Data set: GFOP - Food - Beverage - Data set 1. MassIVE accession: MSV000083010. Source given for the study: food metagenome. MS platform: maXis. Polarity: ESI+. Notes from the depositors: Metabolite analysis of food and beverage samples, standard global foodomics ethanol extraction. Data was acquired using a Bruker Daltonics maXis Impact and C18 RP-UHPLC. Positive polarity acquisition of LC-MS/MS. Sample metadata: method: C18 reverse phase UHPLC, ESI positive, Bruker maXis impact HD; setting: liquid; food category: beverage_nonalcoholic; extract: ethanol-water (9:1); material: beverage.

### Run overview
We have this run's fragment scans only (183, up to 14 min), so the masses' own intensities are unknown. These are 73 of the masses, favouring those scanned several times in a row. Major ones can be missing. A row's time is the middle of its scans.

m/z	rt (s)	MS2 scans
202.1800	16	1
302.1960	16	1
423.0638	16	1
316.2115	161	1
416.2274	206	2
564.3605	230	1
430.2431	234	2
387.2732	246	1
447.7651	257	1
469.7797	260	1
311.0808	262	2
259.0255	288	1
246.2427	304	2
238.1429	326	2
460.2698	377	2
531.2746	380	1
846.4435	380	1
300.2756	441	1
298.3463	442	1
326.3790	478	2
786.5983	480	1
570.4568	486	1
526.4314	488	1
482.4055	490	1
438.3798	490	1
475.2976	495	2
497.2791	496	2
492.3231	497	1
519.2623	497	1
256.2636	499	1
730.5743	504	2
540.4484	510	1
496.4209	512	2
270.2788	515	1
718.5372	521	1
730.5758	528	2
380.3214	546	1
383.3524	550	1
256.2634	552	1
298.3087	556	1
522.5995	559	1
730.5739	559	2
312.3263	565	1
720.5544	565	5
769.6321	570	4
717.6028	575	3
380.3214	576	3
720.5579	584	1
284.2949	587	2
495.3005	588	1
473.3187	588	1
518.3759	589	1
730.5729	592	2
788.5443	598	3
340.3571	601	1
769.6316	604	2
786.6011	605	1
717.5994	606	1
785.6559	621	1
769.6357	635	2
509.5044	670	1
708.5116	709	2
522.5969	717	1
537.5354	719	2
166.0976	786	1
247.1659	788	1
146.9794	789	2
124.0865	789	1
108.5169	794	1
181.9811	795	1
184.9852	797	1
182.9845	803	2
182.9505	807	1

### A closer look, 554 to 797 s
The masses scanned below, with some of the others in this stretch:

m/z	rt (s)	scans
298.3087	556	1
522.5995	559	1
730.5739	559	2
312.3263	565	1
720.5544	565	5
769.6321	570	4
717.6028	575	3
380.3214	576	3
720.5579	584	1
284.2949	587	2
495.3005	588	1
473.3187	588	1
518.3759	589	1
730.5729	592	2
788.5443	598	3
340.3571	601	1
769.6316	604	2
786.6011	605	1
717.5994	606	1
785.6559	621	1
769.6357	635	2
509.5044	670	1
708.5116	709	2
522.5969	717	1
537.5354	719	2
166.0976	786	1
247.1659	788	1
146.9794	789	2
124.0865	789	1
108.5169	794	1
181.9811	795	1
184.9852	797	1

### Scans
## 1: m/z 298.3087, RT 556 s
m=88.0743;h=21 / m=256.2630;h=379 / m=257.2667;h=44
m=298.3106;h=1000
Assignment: C19H40NO+; most likely C19H39NO as [M+H]+. No structure assigned.
Chance of each structure for C19H39NO [M+H]+:
Hexadecanoic acid propylamide, CCCCCCCCCCCCCCCC(=O)NCCC, p=0.24
Palmitoylisopropylamide, CCCCCCCCCCCCCCCC(=O)NC(C)C, p=0.07
other, p=0.69
Peak assignments:
m/z 298.3106 precursor
m/z 256.2630 C16H34NO+ (loss of C3H6)
m/z 88.0743 C4H10NO+

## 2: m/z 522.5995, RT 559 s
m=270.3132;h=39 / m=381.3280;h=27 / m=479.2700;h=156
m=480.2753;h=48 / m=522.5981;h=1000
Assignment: Tentative composition C36H76N+. A better scan would help confirm this.

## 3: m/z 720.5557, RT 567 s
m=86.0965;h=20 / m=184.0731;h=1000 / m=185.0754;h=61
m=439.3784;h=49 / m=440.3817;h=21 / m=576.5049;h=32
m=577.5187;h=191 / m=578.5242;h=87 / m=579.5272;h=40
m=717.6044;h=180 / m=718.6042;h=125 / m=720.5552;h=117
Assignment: Level 3: PC 31:0 | C39H78NO8P | [M+H]+. Sum composition; the individual chains are not resolved.
Peak assignments:
m/z 720.5552 precursor
m/z 577.5187 C37H69O4+
m/z 439.3784 C27H51O4+

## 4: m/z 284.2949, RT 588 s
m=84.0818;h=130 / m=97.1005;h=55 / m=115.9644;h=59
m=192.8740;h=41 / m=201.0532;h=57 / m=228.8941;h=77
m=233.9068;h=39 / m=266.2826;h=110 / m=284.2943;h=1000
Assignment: Tentatively the lipid SPB 18:1;O (C18H37NO, [M+H]+).
Peak assignments:
m/z 284.2943 precursor
m/z 266.2826 C18H36N+ (loss of H2O)
m/z 97.1005 C7H13+
m/z 84.0818 C5H10N+

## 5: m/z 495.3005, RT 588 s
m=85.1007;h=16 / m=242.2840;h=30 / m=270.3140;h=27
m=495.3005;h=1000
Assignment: Tentative composition C33H39N2O2+. A better scan would help confirm this.

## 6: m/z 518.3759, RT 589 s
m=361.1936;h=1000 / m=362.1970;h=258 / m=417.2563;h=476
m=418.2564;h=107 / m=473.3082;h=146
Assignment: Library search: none. Ranked ion formulas (unconfirmed): C38H48N+, score 0.09.

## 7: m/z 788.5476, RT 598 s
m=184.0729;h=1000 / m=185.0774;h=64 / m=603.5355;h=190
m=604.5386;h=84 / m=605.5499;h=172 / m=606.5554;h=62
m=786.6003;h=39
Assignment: C42H79NO10P+; most likely C42H78NO10P as [M+H]+. No structure assigned. Class: Glycerophospholipids.
Peak assignments:
m/z 605.5499 C39H73O4+
m/z 603.5355 C39H71O4+

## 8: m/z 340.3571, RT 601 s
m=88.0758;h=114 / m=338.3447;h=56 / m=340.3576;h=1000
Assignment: C22H46NO+; most likely C22H45NO as [M+H]+. No structure assigned.
Chance of each structure for C22H45NO [M+H]+:
N-octadecylbutanamide, CCCCCCCCCCCCCCCCCCNC(=O)CCC, p=0.11
4-octadecylmorpholine, CCCCCCCCCCCCCCCCCCN1CCOCC1, p=0.06
2-methyl-N-octadecylpropanamide, CCCCCCCCCCCCCCCCCCNC(=O)C(C)C, p=0.03
other, p=0.80
Peak assignments:
m/z 340.3576 precursor
m/z 88.0758 C4H10NO+

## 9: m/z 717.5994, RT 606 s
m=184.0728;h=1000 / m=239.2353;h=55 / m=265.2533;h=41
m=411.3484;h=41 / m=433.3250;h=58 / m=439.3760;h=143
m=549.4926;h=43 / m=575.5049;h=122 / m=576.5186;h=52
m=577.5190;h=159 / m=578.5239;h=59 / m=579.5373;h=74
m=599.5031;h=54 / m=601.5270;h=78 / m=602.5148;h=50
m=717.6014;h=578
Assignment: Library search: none. Ranked ion formulas (unconfirmed): C40H81N2O8+, score 0.27.

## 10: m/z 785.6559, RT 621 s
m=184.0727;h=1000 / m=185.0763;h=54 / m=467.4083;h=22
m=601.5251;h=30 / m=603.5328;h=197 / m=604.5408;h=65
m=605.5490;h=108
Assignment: Level 3: SM 40:2;O2 | C45H89N2O6P | [M+H]+. Only the total of carbons and double bonds is known.

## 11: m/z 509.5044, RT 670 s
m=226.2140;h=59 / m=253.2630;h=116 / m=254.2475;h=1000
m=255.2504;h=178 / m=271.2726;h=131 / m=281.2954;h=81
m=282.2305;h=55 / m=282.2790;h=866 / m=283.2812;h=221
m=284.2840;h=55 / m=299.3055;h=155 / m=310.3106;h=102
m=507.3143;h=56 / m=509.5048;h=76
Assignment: Tentatively N-[2-(tetradecanoylamino)ethyl]hexadecanamide, CCCCCCCCCCCCCCCC(=O)NCCNC(=O)CCCCCCCCCCCCC or a related isomer (C32H64N2O2, [M+H]+). Class: Fatty Acyls.
Peak assignments:
m/z 509.5048 precursor
m/z 310.3106 C20H40NO+
m/z 299.3055 C18H39N2O+
m/z 282.2790 C18H36NO+
m/z 281.2954 C18H37N2+
m/z 271.2726 C16H35N2O+
m/z 254.2475 C16H32NO+
m/z 253.2630 C16H33N2+
m/z 226.2140 C14H28NO+

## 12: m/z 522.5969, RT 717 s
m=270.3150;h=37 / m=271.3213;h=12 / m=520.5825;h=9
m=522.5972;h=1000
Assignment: Composition C36H76N+; not identified further. Class: Organonitrogen compounds.
Peak assignments:
m/z 522.5972 precursor
m/z 270.3150 C18H40N+

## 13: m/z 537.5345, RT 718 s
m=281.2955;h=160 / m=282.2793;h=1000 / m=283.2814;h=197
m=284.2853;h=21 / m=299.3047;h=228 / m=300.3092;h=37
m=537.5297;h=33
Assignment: Tentatively N-[2-(hexadecanoylamino)ethyl]hexadecanamide, CCCCCCCCCCCCCCCC(=O)NCCNC(=O)CCCCCCCCCCCCCCC or a related isomer (C34H68N2O2, [M+H]+). Class: Fatty Acyls.
Peak assignments:
m/z 537.5297 precursor
m/z 299.3047 C18H39N2O+
m/z 282.2793 C18H36NO+
m/z 281.2955 C18H37N2+

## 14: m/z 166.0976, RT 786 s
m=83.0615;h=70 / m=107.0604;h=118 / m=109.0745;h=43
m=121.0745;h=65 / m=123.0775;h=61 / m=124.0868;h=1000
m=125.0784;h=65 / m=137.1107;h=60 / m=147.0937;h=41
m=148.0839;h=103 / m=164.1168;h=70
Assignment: C8H12N3O+; most likely C8H11N3O as [M+H]+. No structure assigned.
Peak assignments:
m/z 124.0868 C6H10N3+ (loss of C2H2O)
m/z 121.0745 C7H9N2+ (loss of CH3NO)
m/z 109.0745 C6H9N2+ (loss of C2H3NO)
m/z 107.0604 C6H7N2+ (loss of C2H5NO)
m/z 83.0615 C4H7N2+ (loss of C4H5NO)

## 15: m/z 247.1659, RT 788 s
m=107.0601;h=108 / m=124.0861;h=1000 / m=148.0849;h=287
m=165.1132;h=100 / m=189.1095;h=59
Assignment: Tentative composition C12H19N6+.
Peak assignments:
m/z 165.1132 C8H13N4+ (loss of C4H6N2)
m/z 148.0849 C8H10N3+ (loss of C4H9N3)
m/z 124.0861 C6H10N3+
m/z 107.0601 C6H7N2+

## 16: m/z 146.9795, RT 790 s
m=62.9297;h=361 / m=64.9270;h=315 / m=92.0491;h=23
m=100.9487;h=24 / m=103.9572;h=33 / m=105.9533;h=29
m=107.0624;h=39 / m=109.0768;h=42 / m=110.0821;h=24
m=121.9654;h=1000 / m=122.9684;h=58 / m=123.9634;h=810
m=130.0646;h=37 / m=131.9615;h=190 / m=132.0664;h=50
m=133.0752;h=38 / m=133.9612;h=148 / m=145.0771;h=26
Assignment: Likely inorganic or metal-containing ion.

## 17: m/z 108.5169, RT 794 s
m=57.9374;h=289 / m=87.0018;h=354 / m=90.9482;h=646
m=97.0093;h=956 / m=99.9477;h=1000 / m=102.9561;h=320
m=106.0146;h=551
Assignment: Likely inorganic or metal-containing ion. A better scan would help confirm this.

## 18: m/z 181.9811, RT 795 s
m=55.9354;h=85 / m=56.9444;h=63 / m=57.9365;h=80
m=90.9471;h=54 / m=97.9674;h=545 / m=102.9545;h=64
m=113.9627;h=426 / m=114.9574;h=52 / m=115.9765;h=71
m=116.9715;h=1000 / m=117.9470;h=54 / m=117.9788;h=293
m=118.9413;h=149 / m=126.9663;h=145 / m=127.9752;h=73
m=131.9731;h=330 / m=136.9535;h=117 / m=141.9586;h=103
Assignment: Likely inorganic or metal-containing ion.

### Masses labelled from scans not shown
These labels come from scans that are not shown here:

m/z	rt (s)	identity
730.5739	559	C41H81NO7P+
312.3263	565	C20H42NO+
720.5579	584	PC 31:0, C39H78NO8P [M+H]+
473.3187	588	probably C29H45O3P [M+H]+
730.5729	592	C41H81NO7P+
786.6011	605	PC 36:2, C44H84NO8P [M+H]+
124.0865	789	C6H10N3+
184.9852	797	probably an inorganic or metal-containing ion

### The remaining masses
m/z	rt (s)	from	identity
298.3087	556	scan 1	probably C19H39NO [M+H]+
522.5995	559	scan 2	tentatively C36H76N+
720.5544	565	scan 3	PC 31:0, C39H78NO8P [M+H]+
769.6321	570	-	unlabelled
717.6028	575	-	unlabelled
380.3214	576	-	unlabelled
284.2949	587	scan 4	tentatively SPB 18:1;O, C18H37NO [M+H]+
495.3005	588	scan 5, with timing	tentatively C33H39N2O2+, though it may just be [M+Na]+ of the molecule that gives 473.3187 (C29H45O3P)
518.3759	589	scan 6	unlabelled
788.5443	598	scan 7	probably C42H78NO10P [M+H]+
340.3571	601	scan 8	probably C22H45NO [M+H]+
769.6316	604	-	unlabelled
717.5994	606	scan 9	unlabelled
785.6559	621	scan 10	SM 40:2;O2, C45H89N2O6P [M+H]+
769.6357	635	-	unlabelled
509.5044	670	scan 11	tentatively N-[2-(tetradecanoylamino)ethyl]hexadecanamide or an isomer, C32H64N2O2 [M+H]+, usually a lab contaminant
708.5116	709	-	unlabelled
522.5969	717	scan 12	C36H76N+
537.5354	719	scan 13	tentatively N-[2-(hexadecanoylamino)ethyl]hexadecanamide or an isomer, C34H68N2O2 [M+H]+, usually a lab contaminant
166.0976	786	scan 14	probably C8H11N3O [M+H]+
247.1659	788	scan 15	tentatively C12H19N6+
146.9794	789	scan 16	probably an inorganic or metal-containing ion
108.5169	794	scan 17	probably an inorganic or metal-containing ion
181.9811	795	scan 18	probably an inorganic or metal-containing ion